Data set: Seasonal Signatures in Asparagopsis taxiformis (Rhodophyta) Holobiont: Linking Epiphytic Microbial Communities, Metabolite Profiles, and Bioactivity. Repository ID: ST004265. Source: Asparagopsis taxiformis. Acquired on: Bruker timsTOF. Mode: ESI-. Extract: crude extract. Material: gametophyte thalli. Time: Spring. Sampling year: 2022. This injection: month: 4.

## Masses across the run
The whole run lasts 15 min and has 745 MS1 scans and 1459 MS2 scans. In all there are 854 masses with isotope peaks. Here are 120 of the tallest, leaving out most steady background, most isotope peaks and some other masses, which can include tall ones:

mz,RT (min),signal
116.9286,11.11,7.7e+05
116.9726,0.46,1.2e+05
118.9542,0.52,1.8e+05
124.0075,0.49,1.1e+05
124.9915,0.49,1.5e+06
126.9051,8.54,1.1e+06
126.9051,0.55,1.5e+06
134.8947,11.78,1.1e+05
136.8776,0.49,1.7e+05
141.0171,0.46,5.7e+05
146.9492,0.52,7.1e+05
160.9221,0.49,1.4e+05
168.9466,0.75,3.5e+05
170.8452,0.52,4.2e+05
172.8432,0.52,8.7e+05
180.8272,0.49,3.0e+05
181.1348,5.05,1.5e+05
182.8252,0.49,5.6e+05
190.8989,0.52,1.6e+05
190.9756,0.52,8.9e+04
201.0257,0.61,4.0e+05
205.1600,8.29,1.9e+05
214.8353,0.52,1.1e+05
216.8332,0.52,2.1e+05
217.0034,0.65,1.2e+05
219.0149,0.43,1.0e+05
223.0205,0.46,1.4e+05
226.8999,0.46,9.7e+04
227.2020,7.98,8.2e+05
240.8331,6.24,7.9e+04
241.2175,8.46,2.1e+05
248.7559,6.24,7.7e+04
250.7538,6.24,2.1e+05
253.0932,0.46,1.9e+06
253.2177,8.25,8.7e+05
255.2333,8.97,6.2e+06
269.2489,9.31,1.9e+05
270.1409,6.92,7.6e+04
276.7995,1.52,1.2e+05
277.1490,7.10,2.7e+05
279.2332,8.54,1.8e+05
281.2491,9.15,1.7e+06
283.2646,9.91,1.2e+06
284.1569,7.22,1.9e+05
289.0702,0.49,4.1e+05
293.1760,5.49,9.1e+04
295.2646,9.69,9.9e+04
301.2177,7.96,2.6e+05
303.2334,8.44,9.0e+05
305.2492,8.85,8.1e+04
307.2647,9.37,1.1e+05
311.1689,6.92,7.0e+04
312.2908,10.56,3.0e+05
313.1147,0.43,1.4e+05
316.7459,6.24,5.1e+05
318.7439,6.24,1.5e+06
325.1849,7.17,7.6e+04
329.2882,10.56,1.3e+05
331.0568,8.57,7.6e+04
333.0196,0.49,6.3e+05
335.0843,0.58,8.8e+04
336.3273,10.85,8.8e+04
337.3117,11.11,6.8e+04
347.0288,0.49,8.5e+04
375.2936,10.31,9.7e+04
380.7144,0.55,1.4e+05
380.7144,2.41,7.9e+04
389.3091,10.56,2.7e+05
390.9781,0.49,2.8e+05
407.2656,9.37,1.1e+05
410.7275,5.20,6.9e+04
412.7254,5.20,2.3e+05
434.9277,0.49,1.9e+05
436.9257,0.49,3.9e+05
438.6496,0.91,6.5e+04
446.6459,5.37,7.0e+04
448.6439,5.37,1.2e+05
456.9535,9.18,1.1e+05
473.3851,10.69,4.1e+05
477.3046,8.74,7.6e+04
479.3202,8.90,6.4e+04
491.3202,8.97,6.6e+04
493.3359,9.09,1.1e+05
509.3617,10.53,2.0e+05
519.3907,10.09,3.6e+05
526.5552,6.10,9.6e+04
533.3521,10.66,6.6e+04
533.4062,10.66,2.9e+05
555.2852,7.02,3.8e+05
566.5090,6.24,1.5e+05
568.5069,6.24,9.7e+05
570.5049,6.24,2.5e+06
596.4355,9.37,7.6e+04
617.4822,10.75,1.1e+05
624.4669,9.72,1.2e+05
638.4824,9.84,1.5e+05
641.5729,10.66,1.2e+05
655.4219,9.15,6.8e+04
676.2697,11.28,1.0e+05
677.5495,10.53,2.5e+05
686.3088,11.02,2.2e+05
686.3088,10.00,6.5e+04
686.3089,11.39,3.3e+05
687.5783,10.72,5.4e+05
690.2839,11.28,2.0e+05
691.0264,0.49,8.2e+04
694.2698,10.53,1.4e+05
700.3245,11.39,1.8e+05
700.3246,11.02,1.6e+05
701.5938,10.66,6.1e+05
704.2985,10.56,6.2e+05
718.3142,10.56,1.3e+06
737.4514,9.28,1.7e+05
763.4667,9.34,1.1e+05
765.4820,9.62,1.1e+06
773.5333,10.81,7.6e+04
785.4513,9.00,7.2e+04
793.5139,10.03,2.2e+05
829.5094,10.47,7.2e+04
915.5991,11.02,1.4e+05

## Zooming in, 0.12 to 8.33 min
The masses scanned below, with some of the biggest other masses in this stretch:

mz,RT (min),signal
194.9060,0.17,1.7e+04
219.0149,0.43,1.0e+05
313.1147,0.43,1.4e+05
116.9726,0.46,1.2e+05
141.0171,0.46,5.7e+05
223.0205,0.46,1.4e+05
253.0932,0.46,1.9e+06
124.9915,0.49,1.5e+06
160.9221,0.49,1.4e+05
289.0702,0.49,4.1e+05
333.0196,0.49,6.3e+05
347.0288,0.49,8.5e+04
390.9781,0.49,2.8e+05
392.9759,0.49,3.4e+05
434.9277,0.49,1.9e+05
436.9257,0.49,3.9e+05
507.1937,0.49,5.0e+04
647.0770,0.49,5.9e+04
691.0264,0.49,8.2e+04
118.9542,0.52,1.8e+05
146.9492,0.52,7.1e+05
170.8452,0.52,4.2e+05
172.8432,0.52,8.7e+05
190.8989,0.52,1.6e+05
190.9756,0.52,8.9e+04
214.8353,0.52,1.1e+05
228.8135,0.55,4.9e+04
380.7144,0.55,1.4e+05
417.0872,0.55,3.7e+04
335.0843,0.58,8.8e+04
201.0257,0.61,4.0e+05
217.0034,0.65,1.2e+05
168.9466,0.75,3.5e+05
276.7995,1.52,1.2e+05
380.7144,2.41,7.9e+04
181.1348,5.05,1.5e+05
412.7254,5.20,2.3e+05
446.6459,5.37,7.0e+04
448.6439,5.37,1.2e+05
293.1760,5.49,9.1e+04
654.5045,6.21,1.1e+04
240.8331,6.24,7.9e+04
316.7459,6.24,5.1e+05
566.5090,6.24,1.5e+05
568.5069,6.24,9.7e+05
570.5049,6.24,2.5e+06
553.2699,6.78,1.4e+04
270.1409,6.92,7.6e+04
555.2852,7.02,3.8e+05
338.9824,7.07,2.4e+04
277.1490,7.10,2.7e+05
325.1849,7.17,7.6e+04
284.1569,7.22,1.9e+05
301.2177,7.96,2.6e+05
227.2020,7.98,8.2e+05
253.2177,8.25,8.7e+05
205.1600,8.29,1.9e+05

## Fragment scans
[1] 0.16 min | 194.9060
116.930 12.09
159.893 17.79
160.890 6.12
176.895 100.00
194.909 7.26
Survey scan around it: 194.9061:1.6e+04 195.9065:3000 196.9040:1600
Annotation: Reads as inorganic or metal-containing ion. Estimated probability 0.80.

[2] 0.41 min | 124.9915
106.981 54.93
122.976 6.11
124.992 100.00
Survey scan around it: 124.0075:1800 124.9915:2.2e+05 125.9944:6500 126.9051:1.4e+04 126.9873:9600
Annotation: Likely formula C2H6O4S ([M-H]-, ion C2H5O4S-). Estimated probability 0.98.
Annotated peaks: m/z 124.992 precursor | m/z 106.981 C2H3O3S- loss of H2O
Structure candidates for C2H6O4S [M-H]-, most likely first: Isethionic acid, O=S(=O)(O)CCO (50%) | 1-hydroxyethane-1-sulfonic acid, CC(O)S(=O)(=O)O (5%) | other (45%)

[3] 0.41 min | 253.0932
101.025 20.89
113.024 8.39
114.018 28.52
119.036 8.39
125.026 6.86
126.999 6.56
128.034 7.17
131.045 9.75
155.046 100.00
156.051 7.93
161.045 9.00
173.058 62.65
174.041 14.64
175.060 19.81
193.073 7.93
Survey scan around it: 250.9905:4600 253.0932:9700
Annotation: Composition C9H17O8-; not identified further. A better scan would help confirm this. Some main peaks are unassigned, so the spectrum may be mixed.

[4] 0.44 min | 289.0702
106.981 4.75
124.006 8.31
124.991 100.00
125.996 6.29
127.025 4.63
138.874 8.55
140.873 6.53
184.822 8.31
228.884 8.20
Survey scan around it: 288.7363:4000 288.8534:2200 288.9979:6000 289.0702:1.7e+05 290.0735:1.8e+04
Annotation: Comes out with scan 3, and the two masses fit one molecule, C9H18O8, as [M-H]- there and [M+Cl]- here. So this ion is probably C9H18ClO8-.

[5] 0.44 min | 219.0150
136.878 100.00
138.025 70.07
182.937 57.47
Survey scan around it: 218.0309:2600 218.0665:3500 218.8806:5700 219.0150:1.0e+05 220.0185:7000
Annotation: Composition C7H7O8-; not identified further. A better scan would help confirm this. Some main peaks are unassigned, so the spectrum may be mixed.

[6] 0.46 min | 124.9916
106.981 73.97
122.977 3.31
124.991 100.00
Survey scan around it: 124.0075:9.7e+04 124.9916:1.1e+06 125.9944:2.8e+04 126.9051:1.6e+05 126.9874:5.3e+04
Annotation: Likely Isethionic acid, O=S(=O)(O)CCO (C2H6O4S, [M-H]-). Estimated probability 0.73.
Annotated peaks: m/z 124.991 precursor | m/z 106.981 C2H3O3S- loss of H2O
Structure candidates for C2H6O4S [M-H]-, most likely first: Isethionic acid, O=S(=O)(O)CCO (73%) | other (27%)

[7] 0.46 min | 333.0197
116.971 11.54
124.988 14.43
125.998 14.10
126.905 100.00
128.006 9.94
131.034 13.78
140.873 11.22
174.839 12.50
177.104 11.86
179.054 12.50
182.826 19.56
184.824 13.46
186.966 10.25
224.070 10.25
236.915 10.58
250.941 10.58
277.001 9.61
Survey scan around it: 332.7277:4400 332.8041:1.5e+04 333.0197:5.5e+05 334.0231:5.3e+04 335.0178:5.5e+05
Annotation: Ion formula probably C9H18BrO8-. A better scan would help confirm this.

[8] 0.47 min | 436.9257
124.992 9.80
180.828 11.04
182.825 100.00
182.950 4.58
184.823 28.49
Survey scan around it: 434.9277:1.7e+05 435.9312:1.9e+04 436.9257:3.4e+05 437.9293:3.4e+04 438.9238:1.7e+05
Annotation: Reads as inorganic or metal-containing ion. Estimated probability 0.80.

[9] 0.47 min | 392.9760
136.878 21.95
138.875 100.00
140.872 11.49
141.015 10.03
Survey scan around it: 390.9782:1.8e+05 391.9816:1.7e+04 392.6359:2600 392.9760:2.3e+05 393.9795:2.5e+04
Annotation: Reads as inorganic or metal-containing ion. Estimated probability 0.80.

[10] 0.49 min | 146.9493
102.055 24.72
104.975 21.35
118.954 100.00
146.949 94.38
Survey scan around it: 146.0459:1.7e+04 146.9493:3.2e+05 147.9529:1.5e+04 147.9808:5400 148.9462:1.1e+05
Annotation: Reads as inorganic or metal-containing ion. Estimated probability 0.80.

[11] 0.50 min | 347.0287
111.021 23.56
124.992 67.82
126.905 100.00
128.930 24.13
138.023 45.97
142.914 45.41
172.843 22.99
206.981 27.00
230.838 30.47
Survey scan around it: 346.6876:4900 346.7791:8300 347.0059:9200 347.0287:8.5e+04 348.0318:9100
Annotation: Reads as inorganic or metal-containing ion. A better scan would help confirm this. Estimated probability 0.78.

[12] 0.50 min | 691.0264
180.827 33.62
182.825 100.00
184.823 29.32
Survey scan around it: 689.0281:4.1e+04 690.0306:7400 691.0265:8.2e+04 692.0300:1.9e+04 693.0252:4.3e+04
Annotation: Reads as inorganic or metal-containing ion. Estimated probability 0.80.

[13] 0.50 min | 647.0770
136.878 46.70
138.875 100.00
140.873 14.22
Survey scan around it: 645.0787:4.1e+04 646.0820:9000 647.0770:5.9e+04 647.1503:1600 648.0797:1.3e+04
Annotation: Reads as inorganic or metal-containing ion. Estimated probability 0.80.

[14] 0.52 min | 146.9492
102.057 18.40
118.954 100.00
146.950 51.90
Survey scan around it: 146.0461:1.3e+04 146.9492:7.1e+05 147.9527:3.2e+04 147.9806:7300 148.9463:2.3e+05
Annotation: Reads as inorganic or metal-containing ion. Estimated probability 0.80.

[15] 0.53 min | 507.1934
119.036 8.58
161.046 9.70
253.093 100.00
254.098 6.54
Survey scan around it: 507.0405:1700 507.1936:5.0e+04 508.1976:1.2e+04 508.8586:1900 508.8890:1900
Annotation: Comes out with scan 3, and together they fit one molecule, C9H18O8, as [M-H]- there and [2M-H]- here. So this ion is probably C18H35O16-.
Annotated peaks: m/z 253.093 C9H17O8- | m/z 161.046 C6H9O5- | m/z 119.036 C4H7O4-

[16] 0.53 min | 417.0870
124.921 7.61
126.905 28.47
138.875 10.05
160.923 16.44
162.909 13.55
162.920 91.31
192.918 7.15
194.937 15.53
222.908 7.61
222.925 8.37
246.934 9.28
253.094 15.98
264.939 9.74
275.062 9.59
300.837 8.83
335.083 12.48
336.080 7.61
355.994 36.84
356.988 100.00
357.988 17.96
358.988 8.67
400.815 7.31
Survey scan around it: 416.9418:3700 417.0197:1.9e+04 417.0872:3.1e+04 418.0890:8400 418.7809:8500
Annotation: Reads as inorganic or metal-containing ion. Estimated probability 0.80.

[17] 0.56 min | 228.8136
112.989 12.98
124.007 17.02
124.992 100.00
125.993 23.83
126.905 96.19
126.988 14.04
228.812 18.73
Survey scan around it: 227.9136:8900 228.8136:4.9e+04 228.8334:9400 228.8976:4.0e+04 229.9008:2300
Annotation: Reads as inorganic or metal-containing ion. Estimated probability 0.80. The spectrum may be mixed.

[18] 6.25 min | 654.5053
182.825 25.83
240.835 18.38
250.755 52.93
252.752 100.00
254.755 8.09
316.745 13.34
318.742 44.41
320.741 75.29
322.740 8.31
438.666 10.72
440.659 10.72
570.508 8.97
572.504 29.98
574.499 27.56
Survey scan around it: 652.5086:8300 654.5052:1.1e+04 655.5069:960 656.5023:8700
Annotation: Reads as inorganic or metal-containing ion. Estimated probability 0.80.

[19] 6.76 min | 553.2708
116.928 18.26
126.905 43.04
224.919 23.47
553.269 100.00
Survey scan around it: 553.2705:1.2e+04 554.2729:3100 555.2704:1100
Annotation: Composition C25H45O11S-; not identified further. A better scan would help confirm this.

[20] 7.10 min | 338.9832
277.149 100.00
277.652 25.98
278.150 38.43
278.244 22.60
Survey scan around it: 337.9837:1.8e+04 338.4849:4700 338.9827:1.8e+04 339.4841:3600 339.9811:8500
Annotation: Reads as multiply charged ion. This ion alone may not settle the call. Estimated probability 0.90.

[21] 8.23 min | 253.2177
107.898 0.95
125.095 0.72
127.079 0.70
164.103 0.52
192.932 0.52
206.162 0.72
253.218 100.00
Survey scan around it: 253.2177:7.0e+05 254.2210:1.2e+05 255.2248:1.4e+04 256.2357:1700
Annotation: Ion formula probably C16H29O2-.

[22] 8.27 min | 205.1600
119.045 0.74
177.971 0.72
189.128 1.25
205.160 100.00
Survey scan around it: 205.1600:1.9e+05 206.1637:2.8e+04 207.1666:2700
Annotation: Likely formula C14H22O ([M-H]-, ion C14H21O-).

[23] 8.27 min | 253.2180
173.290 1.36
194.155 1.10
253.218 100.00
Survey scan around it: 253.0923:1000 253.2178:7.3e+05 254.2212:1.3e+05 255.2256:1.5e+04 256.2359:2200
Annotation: Composition C16H29O2-; not identified further. A better scan would help confirm this.

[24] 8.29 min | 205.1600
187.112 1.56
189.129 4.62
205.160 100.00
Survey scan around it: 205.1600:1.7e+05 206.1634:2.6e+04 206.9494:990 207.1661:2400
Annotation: Likely formula C14H22O ([M-H]-, ion C14H21O-). A better scan would help confirm this. Estimated probability 0.79.
Annotated peaks: m/z 205.160 precursor | m/z 189.129 C13H17O- loss of CH4
Structure candidates for C14H22O [M-H]-, most likely first: 2,6-Di-tert-butylphenol, CC(C)(C)c1cccc(C(C)(C)C)c1O (26%) | 2,4-di-tert-Butylphenol, CC(C)(C)c1ccc(O)c(C(C)(C)C)c1 (8%) | 2,5-Di-tert-butylphenol, CC(C)(C)c1ccc(C(C)(C)C)c(O)c1 (5%) | other (61%)

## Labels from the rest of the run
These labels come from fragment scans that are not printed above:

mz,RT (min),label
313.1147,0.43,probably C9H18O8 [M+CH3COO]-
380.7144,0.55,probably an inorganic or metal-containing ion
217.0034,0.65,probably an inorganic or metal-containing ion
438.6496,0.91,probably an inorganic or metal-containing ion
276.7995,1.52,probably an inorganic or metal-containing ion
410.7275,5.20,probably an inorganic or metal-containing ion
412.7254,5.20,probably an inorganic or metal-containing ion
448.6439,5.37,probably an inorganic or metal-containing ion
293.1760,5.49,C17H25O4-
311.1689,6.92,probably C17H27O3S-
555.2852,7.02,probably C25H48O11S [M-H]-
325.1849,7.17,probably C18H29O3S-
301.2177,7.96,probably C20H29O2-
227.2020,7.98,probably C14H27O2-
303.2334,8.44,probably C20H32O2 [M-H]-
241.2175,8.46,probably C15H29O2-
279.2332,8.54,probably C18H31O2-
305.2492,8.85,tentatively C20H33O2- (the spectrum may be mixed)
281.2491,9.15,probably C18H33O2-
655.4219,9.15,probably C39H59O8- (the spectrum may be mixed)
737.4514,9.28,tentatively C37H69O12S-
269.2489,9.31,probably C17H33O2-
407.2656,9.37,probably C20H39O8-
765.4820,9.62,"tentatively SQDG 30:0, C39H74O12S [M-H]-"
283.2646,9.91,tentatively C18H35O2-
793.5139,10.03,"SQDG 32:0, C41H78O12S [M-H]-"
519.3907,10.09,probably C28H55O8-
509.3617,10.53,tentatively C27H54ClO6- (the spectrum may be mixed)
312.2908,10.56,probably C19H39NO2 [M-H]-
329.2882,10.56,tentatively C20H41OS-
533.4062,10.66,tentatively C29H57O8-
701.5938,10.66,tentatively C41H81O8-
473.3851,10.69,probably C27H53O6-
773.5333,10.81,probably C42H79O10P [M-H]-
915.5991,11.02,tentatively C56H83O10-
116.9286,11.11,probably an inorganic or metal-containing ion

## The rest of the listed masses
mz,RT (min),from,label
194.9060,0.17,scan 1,probably an inorganic or metal-containing ion
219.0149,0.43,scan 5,probably C7H7O8- (the spectrum may be mixed)
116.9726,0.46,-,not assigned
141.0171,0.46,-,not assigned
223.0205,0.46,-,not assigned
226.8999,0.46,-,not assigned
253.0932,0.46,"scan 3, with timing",probably [M-H]- of the molecule that gives 313.1147 (C9H18O8)
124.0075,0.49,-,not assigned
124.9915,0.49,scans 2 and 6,"likely Isethionic acid, C2H6O4S [M-H]-"
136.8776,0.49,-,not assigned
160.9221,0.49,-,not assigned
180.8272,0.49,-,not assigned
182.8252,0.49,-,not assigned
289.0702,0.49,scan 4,"probably C9H18ClO8- (the spectrum may be mixed), which with 507.1937 fits [M+Cl]- of C9H18O8"
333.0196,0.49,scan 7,tentatively C9H18BrO8-
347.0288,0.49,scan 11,probably an inorganic or metal-containing ion
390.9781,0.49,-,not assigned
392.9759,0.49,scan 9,probably an inorganic or metal-containing ion
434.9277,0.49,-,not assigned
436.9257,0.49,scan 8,probably an inorganic or metal-containing ion
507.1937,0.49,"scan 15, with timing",probably [2M-H]- of the molecule that gives 289.0702 (C9H18O8)
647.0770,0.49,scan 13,probably an inorganic or metal-containing ion
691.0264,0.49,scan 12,probably an inorganic or metal-containing ion
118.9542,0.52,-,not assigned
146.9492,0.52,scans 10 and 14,probably an inorganic or metal-containing ion
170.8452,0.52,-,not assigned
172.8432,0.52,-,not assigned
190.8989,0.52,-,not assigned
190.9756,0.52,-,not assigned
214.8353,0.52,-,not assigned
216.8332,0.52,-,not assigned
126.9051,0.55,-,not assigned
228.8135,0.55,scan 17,probably an inorganic or metal-containing ion
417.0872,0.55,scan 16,probably an inorganic or metal-containing ion
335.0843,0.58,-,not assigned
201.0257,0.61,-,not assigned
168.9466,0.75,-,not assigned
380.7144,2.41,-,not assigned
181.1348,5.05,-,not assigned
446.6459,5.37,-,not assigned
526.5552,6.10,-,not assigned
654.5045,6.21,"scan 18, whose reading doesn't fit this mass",not assigned
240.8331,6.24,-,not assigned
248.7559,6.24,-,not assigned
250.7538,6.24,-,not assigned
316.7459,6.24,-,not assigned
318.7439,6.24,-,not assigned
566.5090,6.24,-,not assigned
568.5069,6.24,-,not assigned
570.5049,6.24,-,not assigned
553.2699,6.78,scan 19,probably C25H45O11S-
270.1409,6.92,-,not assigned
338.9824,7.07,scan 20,probably a multiply charged ion
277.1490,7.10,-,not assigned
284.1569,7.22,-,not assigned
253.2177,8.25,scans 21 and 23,tentatively C16H29O2-
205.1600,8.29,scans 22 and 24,probably C14H22O [M-H]-
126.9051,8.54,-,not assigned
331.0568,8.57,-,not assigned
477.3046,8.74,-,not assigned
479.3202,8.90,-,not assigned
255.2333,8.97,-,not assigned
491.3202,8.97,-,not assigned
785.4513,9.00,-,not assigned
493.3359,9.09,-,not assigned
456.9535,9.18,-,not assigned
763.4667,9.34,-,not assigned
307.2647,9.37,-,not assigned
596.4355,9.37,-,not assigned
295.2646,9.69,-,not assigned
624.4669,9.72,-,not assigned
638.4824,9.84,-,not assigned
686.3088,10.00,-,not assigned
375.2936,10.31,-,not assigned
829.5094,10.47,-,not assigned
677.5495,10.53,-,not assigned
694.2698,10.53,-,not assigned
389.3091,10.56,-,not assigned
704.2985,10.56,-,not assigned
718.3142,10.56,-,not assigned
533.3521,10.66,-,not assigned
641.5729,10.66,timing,probably [M-H]- of the molecule that gives 701.5938 (tentatively C39H78O6)
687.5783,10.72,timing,probably [M+HCOO]- of the molecule that gives 701.5938 (tentatively C39H78O6)
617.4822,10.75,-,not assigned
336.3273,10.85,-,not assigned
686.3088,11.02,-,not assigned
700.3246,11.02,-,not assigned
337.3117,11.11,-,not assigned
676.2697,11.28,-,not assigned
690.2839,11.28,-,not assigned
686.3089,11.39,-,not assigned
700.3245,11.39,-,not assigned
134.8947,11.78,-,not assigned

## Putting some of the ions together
- At 0.43 min, 2 masses probably come from one molecule, C9H18O8: 313.1147 [M+CH3COO]- and 253.0932 [M-H]-.
- At 0.49 min, 2 masses probably come from one molecule, C9H18O8: 289.0702 [M+Cl]- and 507.1937 [2M-H]-.
- At 10.66 min, 3 masses probably come from one molecule, C39H78O6: 701.5938 [M+CH3COO]-, 641.5729 [M-H]- and 687.5783 [M+HCOO]-.